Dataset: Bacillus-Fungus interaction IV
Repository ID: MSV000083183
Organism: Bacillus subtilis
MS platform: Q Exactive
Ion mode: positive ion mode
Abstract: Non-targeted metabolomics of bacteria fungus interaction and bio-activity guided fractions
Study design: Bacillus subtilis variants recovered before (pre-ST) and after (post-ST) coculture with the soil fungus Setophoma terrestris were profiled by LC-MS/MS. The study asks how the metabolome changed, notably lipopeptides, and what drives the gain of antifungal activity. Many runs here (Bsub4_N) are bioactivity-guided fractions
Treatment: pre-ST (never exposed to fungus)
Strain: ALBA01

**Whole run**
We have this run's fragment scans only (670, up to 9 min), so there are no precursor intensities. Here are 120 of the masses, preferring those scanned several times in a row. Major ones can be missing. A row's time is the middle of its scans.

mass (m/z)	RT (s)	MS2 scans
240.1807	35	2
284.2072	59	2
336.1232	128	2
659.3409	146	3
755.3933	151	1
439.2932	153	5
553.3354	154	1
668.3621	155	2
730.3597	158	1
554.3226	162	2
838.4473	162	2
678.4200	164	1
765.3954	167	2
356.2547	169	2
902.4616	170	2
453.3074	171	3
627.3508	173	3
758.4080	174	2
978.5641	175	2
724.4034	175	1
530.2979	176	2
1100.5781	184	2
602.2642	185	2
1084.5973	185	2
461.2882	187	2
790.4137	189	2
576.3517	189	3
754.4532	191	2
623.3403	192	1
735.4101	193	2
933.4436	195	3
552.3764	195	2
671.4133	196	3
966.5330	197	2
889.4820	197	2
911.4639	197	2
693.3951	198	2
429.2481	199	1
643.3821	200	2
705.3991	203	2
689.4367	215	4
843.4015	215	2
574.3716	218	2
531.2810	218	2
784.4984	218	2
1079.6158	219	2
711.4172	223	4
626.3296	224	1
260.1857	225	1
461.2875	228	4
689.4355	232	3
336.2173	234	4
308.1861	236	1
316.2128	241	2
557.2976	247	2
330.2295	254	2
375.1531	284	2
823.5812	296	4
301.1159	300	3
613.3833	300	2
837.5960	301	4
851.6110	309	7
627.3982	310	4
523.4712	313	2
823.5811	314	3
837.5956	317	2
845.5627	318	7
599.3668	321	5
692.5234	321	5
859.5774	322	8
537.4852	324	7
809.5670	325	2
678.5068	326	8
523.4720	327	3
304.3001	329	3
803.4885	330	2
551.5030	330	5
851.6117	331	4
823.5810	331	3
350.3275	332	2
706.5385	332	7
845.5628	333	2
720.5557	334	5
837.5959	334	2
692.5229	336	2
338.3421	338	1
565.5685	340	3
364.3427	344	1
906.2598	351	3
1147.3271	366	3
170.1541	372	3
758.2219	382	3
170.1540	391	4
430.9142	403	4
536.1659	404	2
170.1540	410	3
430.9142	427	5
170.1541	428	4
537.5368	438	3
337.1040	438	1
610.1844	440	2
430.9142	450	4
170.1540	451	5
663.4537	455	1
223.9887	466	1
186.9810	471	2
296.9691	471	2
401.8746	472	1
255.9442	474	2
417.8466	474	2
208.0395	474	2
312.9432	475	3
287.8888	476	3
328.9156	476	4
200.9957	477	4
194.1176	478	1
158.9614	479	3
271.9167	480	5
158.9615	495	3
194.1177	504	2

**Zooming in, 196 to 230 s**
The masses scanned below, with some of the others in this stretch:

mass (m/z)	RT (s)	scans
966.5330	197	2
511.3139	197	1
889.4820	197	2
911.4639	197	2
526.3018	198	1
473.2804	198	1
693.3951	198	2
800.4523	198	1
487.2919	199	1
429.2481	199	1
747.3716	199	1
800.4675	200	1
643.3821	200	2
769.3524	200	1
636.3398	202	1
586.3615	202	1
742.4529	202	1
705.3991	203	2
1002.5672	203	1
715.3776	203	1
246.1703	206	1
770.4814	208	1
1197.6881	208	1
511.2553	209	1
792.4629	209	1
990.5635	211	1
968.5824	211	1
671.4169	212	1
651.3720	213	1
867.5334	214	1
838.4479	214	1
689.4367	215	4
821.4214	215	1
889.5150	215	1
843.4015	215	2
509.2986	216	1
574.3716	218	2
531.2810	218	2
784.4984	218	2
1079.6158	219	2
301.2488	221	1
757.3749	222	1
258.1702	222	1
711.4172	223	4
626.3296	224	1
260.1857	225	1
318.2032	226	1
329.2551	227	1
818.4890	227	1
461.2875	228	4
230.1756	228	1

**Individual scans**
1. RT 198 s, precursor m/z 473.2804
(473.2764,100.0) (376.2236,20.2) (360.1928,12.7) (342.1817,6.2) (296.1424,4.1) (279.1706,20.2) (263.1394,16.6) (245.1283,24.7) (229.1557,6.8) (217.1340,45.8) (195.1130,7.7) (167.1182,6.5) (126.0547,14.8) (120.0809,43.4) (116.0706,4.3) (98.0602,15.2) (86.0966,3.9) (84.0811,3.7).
Tentative formulas, best first: C30H37N2O3+ 0.42. Small ions: 167.1182 C9H15N2O+, 126.0547 C6H8NO2+, 120.0809 C8H10N+, 116.0706 C5H10NO2+, 98.0602 C5H8NO+, 86.0966 C5H12N+, 84.0811 C5H10N+.

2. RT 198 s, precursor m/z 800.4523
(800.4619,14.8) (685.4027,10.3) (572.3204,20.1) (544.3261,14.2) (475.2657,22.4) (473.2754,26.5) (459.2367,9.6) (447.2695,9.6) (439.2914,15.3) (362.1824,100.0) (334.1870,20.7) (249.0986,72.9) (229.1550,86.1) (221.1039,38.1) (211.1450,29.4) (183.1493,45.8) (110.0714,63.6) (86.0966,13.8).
Small ions: 110.0714 C5H8N3+, 86.0966 C5H12N+.

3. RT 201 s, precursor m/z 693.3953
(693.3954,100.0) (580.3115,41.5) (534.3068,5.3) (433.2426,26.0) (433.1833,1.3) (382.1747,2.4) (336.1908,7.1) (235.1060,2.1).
Ion C35H54N6NaO7+, likely [M+Na]+ of C35H54N6O7; structure open. Estimated probability 0.99. Likely class: Polypeptides.
Structure candidates for C35H54N6O7 [M+Na]+, most likely first:
  CC(C)CC(NC(=O)C(Cc1ccccc1)NC(=O)C1CCCN1C(=O)C1CCCN1C(=O)C(NC(=O)C(N)C(C)C)C(C)C)C(=O)O, p=45%
  CCC(C)C(NC(=O)C(Cc1ccccc1)NC(=O)C1CCCN1C(=O)C1CCCN1C(=O)C(NC(=O)C(N)C(C)C)C(C)C)C(=O)O (in silico), p=5%
  not listed, p=50%
Peak assignments:
  235.1060 C10H16N2NaO3+
  382.1747 C19H25N3NaO4+
  433.2426 C20H34N4NaO5+
  580.3115 C29H43N5NaO6+
  693.3954 C35H54N6NaO7+ (precursor)

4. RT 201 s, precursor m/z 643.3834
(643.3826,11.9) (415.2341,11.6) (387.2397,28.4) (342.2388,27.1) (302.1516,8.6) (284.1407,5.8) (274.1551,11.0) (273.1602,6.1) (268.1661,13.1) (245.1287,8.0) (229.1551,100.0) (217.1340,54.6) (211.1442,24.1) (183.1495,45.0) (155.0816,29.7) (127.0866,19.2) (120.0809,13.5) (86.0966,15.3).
[M+H]+ of C33H50N6O7; a weak lead is CCC(C)C(NC(=O)C1CCCN1C(=O)C(Cc1ccccc1)NC(=O)C1CCCN1C(=O)CN)C(=O)NC(CC(C)C)C(=O)O or something close to it. Estimated probability 0.51. Likely class: Polypeptides.
Peak assignments:
  86.0966 C5H12N+
  120.0809 C8H10N+
  127.0866 C6H11N2O+
  155.0816 C7H11N2O2+
  183.1495 C10H19N2O+
  211.1442 C11H19N2O2+
  217.1340 C13H17N2O+
  229.1551 C11H21N2O3+
  245.1287 C14H17N2O2+
  268.1661 C13H22N3O3+
  273.1602 C16H21N2O2+
  274.1551 C15H20N3O2+
  342.2388 C17H32N3O4+
  387.2397 C21H31N4O3+
  415.2341 C22H31N4O4+
  643.3826 C33H51N6O7+ (precursor)

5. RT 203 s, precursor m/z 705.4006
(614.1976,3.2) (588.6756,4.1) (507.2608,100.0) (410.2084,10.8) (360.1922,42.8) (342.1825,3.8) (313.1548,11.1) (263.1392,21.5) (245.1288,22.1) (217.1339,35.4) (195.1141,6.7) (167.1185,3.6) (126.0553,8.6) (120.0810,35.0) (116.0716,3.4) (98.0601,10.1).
Ion C38H53N6O7+, likely [M+H]+ of C38H52N6O7; structure open. Estimated probability 0.80.
Peak assignments:
  98.0601 C5H8NO+
  120.0810 C8H10N+
  126.0553 C6H8NO2+
  217.1339 C13H17N2O+
  245.1288 C14H17N2O2+
  263.1392 C14H19N2O3+
  313.1548 C18H21N2O3+
  360.1922 C19H26N3O4+
  410.2084 C23H28N3O4+
  507.2608 C28H35N4O5+

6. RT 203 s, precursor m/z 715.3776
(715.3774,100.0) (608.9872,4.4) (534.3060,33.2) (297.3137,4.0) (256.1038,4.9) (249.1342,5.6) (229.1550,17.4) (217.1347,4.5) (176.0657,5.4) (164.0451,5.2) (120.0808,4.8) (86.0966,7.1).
Small ions: 164.0451 C7H6N3O2+, 120.0808 C8H10N+, 86.0966 C5H12N+.

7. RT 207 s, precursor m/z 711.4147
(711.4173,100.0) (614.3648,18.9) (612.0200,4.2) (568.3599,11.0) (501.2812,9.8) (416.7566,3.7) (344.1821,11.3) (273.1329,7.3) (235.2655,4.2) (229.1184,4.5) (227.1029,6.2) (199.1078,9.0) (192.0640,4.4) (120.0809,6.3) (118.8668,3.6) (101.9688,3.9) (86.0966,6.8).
Ion C34H56N8NaO7+, likely [M+Na]+ of C34H56N8O7; structure open. This ion alone may not settle the call. Estimated probability 0.71.
Peak assignments:
  86.0966 C5H12N+
  120.0809 C8H10N+
  199.1078 C9H15N2O3+
  227.1029 C10H15N2O4+
  344.1821 C15H26N3O6+
  711.4173 C34H56N8NaO7+ (precursor)

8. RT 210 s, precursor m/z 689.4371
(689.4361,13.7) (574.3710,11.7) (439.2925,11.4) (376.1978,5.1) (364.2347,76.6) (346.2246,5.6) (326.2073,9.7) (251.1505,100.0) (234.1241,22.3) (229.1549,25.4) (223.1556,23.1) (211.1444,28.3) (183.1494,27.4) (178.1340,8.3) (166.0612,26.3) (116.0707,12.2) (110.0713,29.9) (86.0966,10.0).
[M+H]+ of C34H56N8O7; a weak lead is CC(C)CC(N)C(=O)NC(Cc1cnc[nH]1)C(=O)NC(CC(C)C)C(=O)N1CCCC1C(=O)NC(CC(C)C)C(=O)N1CCCC1C(=O)O or something close to it. Estimated probability 0.52. Likely class: Polypeptides.
Structure candidates for C34H56N8O7 [M+H]+, most likely first:
  CC(C)CC(N)C(=O)NC(Cc1cnc[nH]1)C(=O)NC(CC(C)C)C(=O)N1CCCC1C(=O)NC(CC(C)C)C(=O)N1CCCC1C(=O)O, p=37%
  not listed, p=63%
Peak assignments:
  86.0966 C5H12N+
  110.0713 C5H8N3+
  116.0707 C5H10NO2+
  166.0612 C7H8N3O2+
  178.1340 C10H16N3+
  183.1494 C10H19N2O+
  211.1444 C11H19N2O2+
  223.1556 C11H19N4O+
  229.1549 C11H21N2O3+
  234.1241 C12H16N3O2+
  251.1505 C12H19N4O2+
  326.2073 C16H28N3O4+
  346.2246 C18H28N5O2+
  364.2347 C18H30N5O3+
  376.1978 C18H26N5O4+
  574.3710 C29H48N7O5+
  689.4361 C34H57N8O7+ (precursor)

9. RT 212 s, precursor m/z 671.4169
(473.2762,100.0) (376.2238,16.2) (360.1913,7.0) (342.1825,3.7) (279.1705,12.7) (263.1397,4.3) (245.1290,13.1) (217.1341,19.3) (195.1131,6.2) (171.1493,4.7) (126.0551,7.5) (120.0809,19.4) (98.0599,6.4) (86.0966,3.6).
Tentative formulas, best first: C40H55N4O5+ 0.10. Small ions: 126.0551 C6H8NO2+, 120.0809 C8H10N+, 98.0599 C5H8NO+.

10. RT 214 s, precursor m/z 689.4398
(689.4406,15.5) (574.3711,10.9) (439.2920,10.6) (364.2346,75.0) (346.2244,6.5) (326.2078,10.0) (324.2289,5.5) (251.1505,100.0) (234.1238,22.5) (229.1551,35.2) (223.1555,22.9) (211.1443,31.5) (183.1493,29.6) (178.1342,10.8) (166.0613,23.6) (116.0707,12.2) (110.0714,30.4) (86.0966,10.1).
Small ions: 116.0707 C5H10NO2+, 110.0714 C5H8N3+, 86.0966 C5H12N+.

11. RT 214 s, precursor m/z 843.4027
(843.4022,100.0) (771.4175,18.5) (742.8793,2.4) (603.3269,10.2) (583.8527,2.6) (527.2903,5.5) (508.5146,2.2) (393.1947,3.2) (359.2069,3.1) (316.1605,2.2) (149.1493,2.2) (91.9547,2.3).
Ion C41H56N8NaO10+, likely [M+Na]+ of C41H56N8O10; structure open. This ion alone may not settle the call. Estimated probability 0.87.
Peak assignments:
  316.1605 C11H26NO9+
  359.2069 C18H31O7+
  843.4022 C41H56N8NaO10+ (precursor)

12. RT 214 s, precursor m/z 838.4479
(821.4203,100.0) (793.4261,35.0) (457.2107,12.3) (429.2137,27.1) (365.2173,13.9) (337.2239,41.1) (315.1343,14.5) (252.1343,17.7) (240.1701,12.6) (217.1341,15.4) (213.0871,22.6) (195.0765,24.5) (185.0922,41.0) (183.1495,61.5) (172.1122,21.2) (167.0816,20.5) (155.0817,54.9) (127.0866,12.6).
Appears at about the same time as scan 11, and the two masses fit one molecule, C41H56N8O10, as [M+Na]+ there and [M+NH4]+ here. So this ion is probably C41H60N9O10+.
Peak assignments:
  127.0866 C6H11N2O+
  155.0817 C7H11N2O2+
  167.0816 C8H11N2O2+
  172.1122 C12H14N+
  183.1495 C10H19N2O+
  185.0922 C8H13N2O3+
  195.0765 C9H11N2O3+
  213.0871 C9H13N2O4+
  217.1341 C13H17N2O+
  240.1701 C12H22N3O2+
  252.1343 C12H18N3O3+
  315.1343 C17H19N2O4+
  337.2239 C17H29N4O3+
  365.2173 C17H33O8+
  457.2107 C24H25N8O2+
  793.4261 C40H57N8O9+ (loss of CH3NO)
  821.4203 C41H57N8O10+ (loss of NH3)

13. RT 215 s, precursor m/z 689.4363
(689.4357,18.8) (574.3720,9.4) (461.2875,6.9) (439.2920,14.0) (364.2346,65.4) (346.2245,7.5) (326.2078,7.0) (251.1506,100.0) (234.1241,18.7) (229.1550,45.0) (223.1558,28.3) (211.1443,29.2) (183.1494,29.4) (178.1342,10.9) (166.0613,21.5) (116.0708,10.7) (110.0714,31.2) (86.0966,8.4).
[M+H]+ of C34H56N8O7; a weak lead is CC(C)CC(N)C(=O)NC(Cc1cnc[nH]1)C(=O)NC(CC(C)C)C(=O)N1CCCC1C(=O)NC(CC(C)C)C(=O)N1CCCC1C(=O)O or something close to it. Estimated probability 0.52. Likely class: Polypeptides.
Structure candidates for C34H56N8O7 [M+H]+, most likely first:
  CC(C)CC(N)C(=O)NC(Cc1cnc[nH]1)C(=O)NC(CC(C)C)C(=O)N1CCCC1C(=O)NC(CC(C)C)C(=O)N1CCCC1C(=O)O, p=37%
  not listed, p=63%
Peak assignments:
  86.0966 C5H12N+
  110.0714 C5H8N3+
  116.0708 C5H10NO2+
  166.0613 C7H8N3O2+
  178.1342 C10H16N3+
  183.1494 C10H19N2O+
  211.1443 C11H19N2O2+
  223.1558 C11H19N4O+
  229.1550 C11H21N2O3+
  234.1241 C12H16N3O2+
  251.1506 C12H19N4O2+
  326.2078 C16H28N3O4+
  346.2245 C18H28N5O2+
  364.2346 C18H30N5O3+
  461.2875 C23H37N6O4+
  574.3720 C29H48N7O5+
  689.4357 C34H57N8O7+ (precursor)

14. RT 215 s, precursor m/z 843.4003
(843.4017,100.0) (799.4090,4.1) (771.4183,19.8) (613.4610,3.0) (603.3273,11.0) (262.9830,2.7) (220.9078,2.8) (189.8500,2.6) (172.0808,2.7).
Ion C41H56N8NaO10+, likely [M+Na]+ of C41H56N8O10; structure open. This ion alone may not settle the call. Estimated probability 0.88.

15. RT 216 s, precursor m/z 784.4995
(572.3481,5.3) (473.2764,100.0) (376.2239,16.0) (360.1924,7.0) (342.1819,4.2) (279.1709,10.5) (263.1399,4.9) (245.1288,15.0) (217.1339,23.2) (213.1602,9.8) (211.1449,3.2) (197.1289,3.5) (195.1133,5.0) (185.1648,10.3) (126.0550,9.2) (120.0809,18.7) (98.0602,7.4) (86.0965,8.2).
Ion C41H66N7O8+, likely [M+H]+ of C41H65N7O8; structure open. Estimated probability 0.75.
Peak assignments:
  86.0965 C5H12N+
  98.0602 C5H8NO+
  120.0809 C8H10N+
  126.0550 C6H8NO2+
  185.1648 C10H21N2O+
  195.1133 C10H15N2O2+
  213.1602 C11H21N2O2+
  217.1339 C13H17N2O+
  245.1288 C14H17N2O2+
  263.1399 C14H19N2O3+
  279.1709 C15H23N2O3+
  342.1819 C19H24N3O3+
  473.2764 C25H37N4O5+

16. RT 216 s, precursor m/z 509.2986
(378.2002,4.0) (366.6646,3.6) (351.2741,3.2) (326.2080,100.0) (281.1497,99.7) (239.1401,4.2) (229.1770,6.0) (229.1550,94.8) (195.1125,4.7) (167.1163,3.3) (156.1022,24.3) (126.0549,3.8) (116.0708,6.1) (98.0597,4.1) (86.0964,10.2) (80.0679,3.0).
Ion C25H41N4O7+, likely [M+H]+ of C25H40N4O7; structure open. Estimated probability 0.86. Likely class: Polypeptides.
Peak assignments:
  86.0964 C5H12N+
  98.0597 C5H8NO+
  116.0708 C5H10NO2+
  156.1022 C8H14NO2+
  195.1125 C10H15N2O2+
  229.1550 C11H21N2O3+
  239.1401 C12H19N2O3+
  281.1497 C14H21N2O4+
  326.2080 C16H28N3O4+

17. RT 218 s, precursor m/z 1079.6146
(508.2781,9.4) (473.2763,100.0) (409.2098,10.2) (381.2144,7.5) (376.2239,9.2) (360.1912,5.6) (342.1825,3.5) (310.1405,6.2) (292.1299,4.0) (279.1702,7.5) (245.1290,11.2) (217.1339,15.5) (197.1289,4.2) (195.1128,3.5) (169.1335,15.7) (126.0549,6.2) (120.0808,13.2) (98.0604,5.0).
Small ions: 169.1335 C9H17N2O+, 126.0549 C6H8NO2+, 120.0808 C8H10N+.

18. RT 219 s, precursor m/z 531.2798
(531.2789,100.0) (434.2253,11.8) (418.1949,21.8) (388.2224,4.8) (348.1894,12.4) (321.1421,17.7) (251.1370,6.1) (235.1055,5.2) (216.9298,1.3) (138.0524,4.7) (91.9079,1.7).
Appears at about the same time as scan 16, and together they fit one molecule, C25H40N4O7, as [M+H]+ there and [M+Na]+ here. The ion is then C25H40N4NaO7+.
Peak assignments:
  138.0524 C5H9NNaO2+
  235.1055 C10H16N2NaO3+
  251.1370 C11H20N2NaO3+
  321.1421 C14H22N2NaO5+
  348.1894 C16H27N3NaO4+
  418.1949 C19H29N3NaO6+
  434.2253 C20H33N3NaO6+ (loss of C5H7NO)
  531.2789 C25H40N4NaO7+ (precursor)

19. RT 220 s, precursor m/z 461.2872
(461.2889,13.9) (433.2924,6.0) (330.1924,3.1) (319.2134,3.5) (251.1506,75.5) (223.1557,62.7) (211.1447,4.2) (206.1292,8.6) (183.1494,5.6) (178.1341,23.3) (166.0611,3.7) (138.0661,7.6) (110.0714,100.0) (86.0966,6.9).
Tentative formulas, best first: C23H37N6O4+ 0.17. Small ions: 138.0661 C6H8N3O+, 110.0714 C5H8N3+, 86.0966 C5H12N+.

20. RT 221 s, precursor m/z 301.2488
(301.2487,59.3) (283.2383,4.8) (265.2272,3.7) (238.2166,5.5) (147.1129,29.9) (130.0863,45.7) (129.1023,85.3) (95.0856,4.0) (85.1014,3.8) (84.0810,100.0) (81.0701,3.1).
Tentatively Lys-C10:0, CCCCCCCCCC(=O)NC(CCCCN)C(=O)O (C16H32N2O3, [M+H]+). Estimated probability 0.66. Likely class: Carboxylic acids and derivatives.
Structure candidates for C16H32N2O3 [M+H]+, most likely first:
  Lys-C10:0, CCCCCCCCCC(=O)NC(CCCCN)C(=O)O, p=66%
  not listed, p=34%
Peak assignments:
  84.0810 C5H10N+
  129.1023 C6H13N2O+
  130.0863 C6H12NO2+
  147.1129 C6H15N2O2+
  238.2166 C15H28NO+ (loss of CH5NO2)
  283.2383 C16H31N2O2+ (loss of H2O)
  301.2487 C16H33N2O3+ (precursor)

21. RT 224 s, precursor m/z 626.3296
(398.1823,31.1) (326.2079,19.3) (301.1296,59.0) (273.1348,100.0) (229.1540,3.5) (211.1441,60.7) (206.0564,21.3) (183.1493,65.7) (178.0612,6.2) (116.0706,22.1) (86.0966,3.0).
Ion C31H44N7O7+, likely [M+H]+ of C31H43N7O7; structure open. Estimated probability 0.81.
Peak assignments:
  116.0706 C5H10NO2+
  178.0612 C8H8N3O2+
  183.1493 C10H19N2O+
  206.0564 C9H8N3O3+
  211.1441 C11H19N2O2+
  273.1348 C14H17N4O2+
  301.1296 C15H17N4O3+
  326.2079 C16H28N3O4+
  398.1823 C20H24N5O4+

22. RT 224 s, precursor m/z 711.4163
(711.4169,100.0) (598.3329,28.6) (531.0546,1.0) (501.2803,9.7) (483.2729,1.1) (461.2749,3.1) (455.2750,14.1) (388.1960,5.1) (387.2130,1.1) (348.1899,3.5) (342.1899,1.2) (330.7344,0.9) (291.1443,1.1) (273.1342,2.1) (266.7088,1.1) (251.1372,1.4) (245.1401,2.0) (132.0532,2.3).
Ion C34H56N8NaO7+, likely [M+Na]+ of C34H56N8O7; structure open. Estimated probability 0.98.
Structure candidates for C34H56N8O7 [M+Na]+, most likely first:
  CC(C)CC(NC(=O)C1CCCN1C(=O)C(CC(C)C)NC(=O)C1CCCN1C(=O)C(CC(C)C)NC(=O)C(N)Cc1cnc[nH]1)C(=O)O, p=27%
  not listed, p=73%
Peak assignments:
  132.0532 C5H7N3Na+
  245.1401 C13H17N4O+
  388.1960 C17H27N5NaO4+
  501.2803 C23H38N6NaO5+
  598.3329 C28H45N7NaO6+
  711.4169 C34H56N8NaO7+ (precursor)

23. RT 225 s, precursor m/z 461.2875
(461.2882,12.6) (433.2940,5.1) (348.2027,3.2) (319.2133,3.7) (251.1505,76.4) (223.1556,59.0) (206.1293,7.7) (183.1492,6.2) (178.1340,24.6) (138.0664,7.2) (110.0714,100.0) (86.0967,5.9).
Tentative formulas, best first: C23H37N6O4+ 0.28. Small ions: 138.0664 C6H8N3O+, 110.0714 C5H8N3+, 86.0967 C5H12N+.

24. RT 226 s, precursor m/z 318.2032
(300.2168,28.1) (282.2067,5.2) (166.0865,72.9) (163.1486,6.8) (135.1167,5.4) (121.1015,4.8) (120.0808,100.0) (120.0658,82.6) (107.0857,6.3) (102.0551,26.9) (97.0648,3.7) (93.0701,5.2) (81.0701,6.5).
Small ions: 166.0865 C9H12NO2+, 163.1486 C12H19+, 135.1167 C10H15+, 120.0808 C8H10N+, 120.0658 C4H10NO3+, 107.0857 C8H11+, 102.0551 C4H8NO2+, 93.0701 C7H9+, 81.0701 C6H9+.

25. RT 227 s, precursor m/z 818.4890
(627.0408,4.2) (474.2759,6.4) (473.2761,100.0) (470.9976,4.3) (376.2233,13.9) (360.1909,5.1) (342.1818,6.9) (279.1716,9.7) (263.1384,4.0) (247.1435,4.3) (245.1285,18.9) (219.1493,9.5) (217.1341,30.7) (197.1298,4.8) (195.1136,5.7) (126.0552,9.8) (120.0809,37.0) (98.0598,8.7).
Small ions: 126.0552 C6H8NO2+, 120.0809 C8H10N+, 98.0598 C5H8NO+.

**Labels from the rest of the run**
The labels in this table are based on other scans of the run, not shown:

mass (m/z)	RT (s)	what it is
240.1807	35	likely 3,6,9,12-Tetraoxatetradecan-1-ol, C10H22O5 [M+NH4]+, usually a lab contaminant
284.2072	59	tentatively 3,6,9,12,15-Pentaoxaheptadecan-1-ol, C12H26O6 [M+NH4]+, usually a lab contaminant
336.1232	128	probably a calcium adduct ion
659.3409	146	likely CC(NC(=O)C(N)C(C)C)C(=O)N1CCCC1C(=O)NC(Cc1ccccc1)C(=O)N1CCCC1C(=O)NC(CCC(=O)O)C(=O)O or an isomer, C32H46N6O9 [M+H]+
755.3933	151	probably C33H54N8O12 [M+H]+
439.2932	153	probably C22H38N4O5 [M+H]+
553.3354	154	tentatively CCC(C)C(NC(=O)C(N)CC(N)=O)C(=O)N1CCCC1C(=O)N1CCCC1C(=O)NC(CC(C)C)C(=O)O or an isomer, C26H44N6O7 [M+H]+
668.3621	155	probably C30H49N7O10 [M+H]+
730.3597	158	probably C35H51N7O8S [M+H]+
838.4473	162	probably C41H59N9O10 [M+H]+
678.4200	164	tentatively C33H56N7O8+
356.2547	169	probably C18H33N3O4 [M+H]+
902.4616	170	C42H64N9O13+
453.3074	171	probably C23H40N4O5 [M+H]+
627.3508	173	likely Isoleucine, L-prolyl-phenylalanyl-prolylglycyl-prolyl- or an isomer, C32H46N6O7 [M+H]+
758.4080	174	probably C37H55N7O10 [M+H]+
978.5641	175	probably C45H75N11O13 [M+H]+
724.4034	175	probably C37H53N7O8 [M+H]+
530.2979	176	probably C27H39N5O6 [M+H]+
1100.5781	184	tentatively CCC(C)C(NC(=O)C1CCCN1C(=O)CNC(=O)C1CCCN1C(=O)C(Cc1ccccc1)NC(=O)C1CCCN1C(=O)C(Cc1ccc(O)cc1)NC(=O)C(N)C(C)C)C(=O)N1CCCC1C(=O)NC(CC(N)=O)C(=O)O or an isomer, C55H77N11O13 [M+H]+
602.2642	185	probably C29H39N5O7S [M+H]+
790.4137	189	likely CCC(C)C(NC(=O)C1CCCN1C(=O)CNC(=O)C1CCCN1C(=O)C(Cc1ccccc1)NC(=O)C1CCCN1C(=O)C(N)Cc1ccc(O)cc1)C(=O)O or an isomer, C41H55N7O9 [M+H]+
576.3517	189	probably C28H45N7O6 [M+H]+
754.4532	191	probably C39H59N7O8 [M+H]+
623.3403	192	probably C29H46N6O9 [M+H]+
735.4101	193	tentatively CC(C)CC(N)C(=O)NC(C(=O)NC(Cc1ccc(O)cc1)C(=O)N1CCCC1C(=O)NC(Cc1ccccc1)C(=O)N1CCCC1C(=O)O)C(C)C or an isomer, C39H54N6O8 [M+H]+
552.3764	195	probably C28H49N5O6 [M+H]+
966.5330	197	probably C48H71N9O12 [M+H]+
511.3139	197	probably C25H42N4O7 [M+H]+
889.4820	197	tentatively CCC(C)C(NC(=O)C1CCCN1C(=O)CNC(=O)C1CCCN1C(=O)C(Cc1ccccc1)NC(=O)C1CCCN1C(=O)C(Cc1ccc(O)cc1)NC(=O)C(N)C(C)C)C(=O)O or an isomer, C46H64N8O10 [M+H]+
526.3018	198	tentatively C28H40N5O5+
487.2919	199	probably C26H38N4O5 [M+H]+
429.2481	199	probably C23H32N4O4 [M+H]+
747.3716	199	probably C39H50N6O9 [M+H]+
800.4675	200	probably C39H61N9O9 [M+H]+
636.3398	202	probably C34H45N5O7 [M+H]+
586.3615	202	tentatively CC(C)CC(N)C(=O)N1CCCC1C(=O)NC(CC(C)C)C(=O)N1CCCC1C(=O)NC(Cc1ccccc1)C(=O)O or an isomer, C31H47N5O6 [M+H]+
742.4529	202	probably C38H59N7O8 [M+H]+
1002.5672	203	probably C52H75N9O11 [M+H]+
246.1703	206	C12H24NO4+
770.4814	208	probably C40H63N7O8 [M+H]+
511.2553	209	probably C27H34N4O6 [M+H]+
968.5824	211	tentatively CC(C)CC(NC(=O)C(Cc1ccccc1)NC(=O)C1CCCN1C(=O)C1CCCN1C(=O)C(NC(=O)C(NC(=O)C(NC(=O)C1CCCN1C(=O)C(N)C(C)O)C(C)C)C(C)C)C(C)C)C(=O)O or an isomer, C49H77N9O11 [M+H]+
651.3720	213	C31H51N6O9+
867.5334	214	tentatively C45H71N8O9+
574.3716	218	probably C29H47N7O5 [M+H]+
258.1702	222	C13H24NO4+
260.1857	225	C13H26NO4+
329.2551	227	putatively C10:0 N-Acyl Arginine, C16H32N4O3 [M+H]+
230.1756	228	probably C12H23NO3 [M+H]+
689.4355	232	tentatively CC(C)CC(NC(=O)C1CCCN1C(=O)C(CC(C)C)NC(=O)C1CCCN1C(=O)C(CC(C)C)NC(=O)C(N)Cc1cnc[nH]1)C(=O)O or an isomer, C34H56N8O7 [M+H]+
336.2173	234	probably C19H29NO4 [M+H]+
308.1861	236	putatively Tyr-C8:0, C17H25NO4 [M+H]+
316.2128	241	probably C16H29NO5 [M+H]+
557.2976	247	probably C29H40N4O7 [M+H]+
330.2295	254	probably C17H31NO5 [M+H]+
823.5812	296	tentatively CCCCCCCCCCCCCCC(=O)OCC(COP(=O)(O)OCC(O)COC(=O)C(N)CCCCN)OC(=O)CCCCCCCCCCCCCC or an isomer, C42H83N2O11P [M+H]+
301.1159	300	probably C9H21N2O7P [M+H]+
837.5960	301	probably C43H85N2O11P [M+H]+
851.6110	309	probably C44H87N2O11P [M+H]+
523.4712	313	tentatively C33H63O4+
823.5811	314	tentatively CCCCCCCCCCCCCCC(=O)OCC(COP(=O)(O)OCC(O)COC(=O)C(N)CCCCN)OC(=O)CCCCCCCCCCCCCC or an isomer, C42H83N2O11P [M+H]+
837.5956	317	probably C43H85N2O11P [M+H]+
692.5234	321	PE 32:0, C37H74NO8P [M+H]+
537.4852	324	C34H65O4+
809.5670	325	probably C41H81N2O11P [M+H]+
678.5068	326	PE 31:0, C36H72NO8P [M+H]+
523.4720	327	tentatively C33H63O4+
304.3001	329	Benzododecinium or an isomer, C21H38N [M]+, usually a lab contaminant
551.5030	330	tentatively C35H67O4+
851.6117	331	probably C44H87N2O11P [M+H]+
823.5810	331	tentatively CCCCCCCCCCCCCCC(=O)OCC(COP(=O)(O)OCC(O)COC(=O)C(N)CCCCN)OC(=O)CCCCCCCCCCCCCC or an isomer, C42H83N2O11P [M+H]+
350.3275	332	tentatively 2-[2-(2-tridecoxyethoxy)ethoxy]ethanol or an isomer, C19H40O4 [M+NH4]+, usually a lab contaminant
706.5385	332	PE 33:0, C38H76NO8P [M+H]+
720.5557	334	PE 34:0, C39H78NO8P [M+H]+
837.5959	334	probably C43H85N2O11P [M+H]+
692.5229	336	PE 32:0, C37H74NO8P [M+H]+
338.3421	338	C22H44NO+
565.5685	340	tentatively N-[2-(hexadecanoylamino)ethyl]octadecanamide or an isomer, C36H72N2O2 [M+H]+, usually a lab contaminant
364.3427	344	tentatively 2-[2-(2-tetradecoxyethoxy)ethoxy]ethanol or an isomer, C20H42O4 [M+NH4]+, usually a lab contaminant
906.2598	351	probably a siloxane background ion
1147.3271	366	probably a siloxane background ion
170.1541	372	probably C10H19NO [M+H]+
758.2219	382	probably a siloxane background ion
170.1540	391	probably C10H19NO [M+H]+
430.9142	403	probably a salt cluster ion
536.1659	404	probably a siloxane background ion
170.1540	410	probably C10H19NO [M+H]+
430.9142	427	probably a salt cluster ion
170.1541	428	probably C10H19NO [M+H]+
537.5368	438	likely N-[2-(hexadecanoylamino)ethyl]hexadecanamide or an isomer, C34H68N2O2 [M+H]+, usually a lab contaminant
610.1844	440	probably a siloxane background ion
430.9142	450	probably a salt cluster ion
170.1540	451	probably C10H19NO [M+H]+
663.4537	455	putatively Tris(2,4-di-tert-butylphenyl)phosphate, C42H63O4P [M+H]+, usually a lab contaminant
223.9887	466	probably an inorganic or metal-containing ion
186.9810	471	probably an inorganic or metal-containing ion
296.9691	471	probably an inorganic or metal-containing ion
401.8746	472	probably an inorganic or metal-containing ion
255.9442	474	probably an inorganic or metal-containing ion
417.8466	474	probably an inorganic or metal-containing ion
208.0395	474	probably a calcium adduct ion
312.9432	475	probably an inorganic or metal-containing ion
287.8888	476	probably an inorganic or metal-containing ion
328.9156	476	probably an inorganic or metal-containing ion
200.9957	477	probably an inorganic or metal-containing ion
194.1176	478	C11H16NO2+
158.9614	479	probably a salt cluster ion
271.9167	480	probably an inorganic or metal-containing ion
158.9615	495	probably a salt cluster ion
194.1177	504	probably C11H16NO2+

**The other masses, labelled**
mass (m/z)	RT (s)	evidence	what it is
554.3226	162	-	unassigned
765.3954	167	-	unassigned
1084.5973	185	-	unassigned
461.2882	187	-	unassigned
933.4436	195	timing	probably [M+2Na-H]+ of the molecule that gives 889.4820 (C46H64N8O10)
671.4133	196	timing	probably [M+H]+ of the molecule that gives 693.3951 (C35H54N6O7)
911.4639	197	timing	probably [M+Na]+ of the molecule that gives 889.4820 (C46H64N8O10)
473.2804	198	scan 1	unassigned
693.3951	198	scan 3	probably C35H54N6O7 [M+Na]+
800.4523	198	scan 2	unassigned
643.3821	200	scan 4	tentatively CCC(C)C(NC(=O)C1CCCN1C(=O)C(Cc1ccccc1)NC(=O)C1CCCN1C(=O)CN)C(=O)NC(CC(C)C)C(=O)O or an isomer, C33H50N6O7 [M+H]+
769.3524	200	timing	probably [M+Na]+ of the molecule that gives 747.3716 (C39H50N6O9)
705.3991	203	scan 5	probably C38H52N6O7 [M+H]+
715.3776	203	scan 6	unassigned
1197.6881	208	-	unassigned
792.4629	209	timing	probably [M+Na]+ of the molecule that gives 770.4814 (C40H63N7O8)
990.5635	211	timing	probably [M+Na]+ of the molecule that gives 968.5824 (C49H77N9O11)
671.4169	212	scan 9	unassigned
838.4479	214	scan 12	probably C41H56N8O10 [M+NH4]+
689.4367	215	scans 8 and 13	tentatively CC(C)CC(N)C(=O)NC(Cc1cnc[nH]1)C(=O)NC(CC(C)C)C(=O)N1CCCC1C(=O)NC(CC(C)C)C(=O)N1CCCC1C(=O)O or an isomer, C34H56N8O7 [M+H]+
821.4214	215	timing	probably [M+H]+ of the molecule that gives 838.4479 (C41H56N8O10)
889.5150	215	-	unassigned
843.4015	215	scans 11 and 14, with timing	probably [M+Na]+ of the molecule that gives 838.4479 (C41H56N8O10)
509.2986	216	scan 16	probably C25H40N4O7 [M+H]+
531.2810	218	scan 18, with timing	probably [M+Na]+ of the molecule that gives 509.2986 (C25H40N4O7)
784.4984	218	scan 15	probably C41H65N7O8 [M+H]+
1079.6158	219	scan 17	unassigned
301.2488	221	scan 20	tentatively Lys-C10:0, C16H32N2O3 [M+H]+
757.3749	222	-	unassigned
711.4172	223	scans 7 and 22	probably C34H56N8O7 [M+Na]+
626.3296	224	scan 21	probably C31H43N7O7 [M+H]+
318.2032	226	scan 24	unassigned
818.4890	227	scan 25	unassigned
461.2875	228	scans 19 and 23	unassigned
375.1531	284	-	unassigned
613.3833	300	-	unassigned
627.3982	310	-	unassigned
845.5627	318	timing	probably [M+Na]+ of the molecule that gives 823.5811 (C42H83N2O11P)
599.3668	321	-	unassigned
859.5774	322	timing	probably [M+Na]+ of the molecule that gives 837.5956 (C43H85N2O11P)
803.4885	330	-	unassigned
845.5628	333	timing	probably [M+Na]+ of the molecule that gives 823.5810 (C42H83N2O11P)
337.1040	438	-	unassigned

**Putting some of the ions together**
- At 197 s, 3 masses probably come from one molecule, tentatively CCC(C)C(NC(=O)C1CCCN1C(=O)CNC(=O)C1CCCN1C(=O)C(Cc1ccccc1)NC(=O)C1CCCN1C(=O)C(Cc1ccc(O)cc1)NC(=O)C(N)C(C)C)C(=O)O or an isomer (C46H64N8O10): 889.4820 [M+H]+, 911.4639 [M+Na]+ and 933.4436 [M+2Na-H]+.
- At 198 s, 2 masses probably come from one molecule, C35H54N6O7: 693.3951 [M+Na]+ and 671.4133 [M+H]+.
- At 199 s, 2 masses probably come from one molecule, C39H50N6O9: 747.3716 [M+H]+ and 769.3524 [M+Na]+.
- At 208 s, 2 masses probably come from one molecule, C40H63N7O8: 770.4814 [M+H]+ and 792.4629 [M+Na]+.
- At 211 s, 2 masses probably come from one molecule, tentatively CC(C)CC(NC(=O)C(Cc1ccccc1)NC(=O)C1CCCN1C(=O)C1CCCN1C(=O)C(NC(=O)C(NC(=O)C(NC(=O)C1CCCN1C(=O)C(N)C(C)O)C(C)C)C(C)C)C(C)C)C(=O)O or an isomer (C49H77N9O11): 968.5824 [M+H]+ and 990.5635 [M+Na]+.
- At 214 s, 3 masses probably come from one molecule, C41H56N8O10: 838.4479 [M+NH4]+, 821.4214 [M+H]+ and 843.4015 [M+Na]+.
- At 216 s, 2 masses probably come from one molecule, C25H40N4O7: 509.2986 [M+H]+ and 531.2810 [M+Na]+.
- At 314 s, 2 masses probably come from one molecule, tentatively CCCCCCCCCCCCCCC(=O)OCC(COP(=O)(O)OCC(O)COC(=O)C(N)CCCCN)OC(=O)CCCCCCCCCCCCCC or an isomer (C42H83N2O11P): 823.5811 [M+H]+ and 845.5627 [M+Na]+.
- At 317 s, 2 masses probably come from one molecule, C43H85N2O11P: 837.5956 [M+H]+ and 859.5774 [M+Na]+.
- At 331 s, 2 masses probably come from one molecule, tentatively CCCCCCCCCCCCCCC(=O)OCC(COP(=O)(O)OCC(O)COC(=O)C(N)CCCCN)OC(=O)CCCCCCCCCCCCCC or an isomer (C42H83N2O11P): 823.5810 [M+H]+ and 845.5628 [M+Na]+.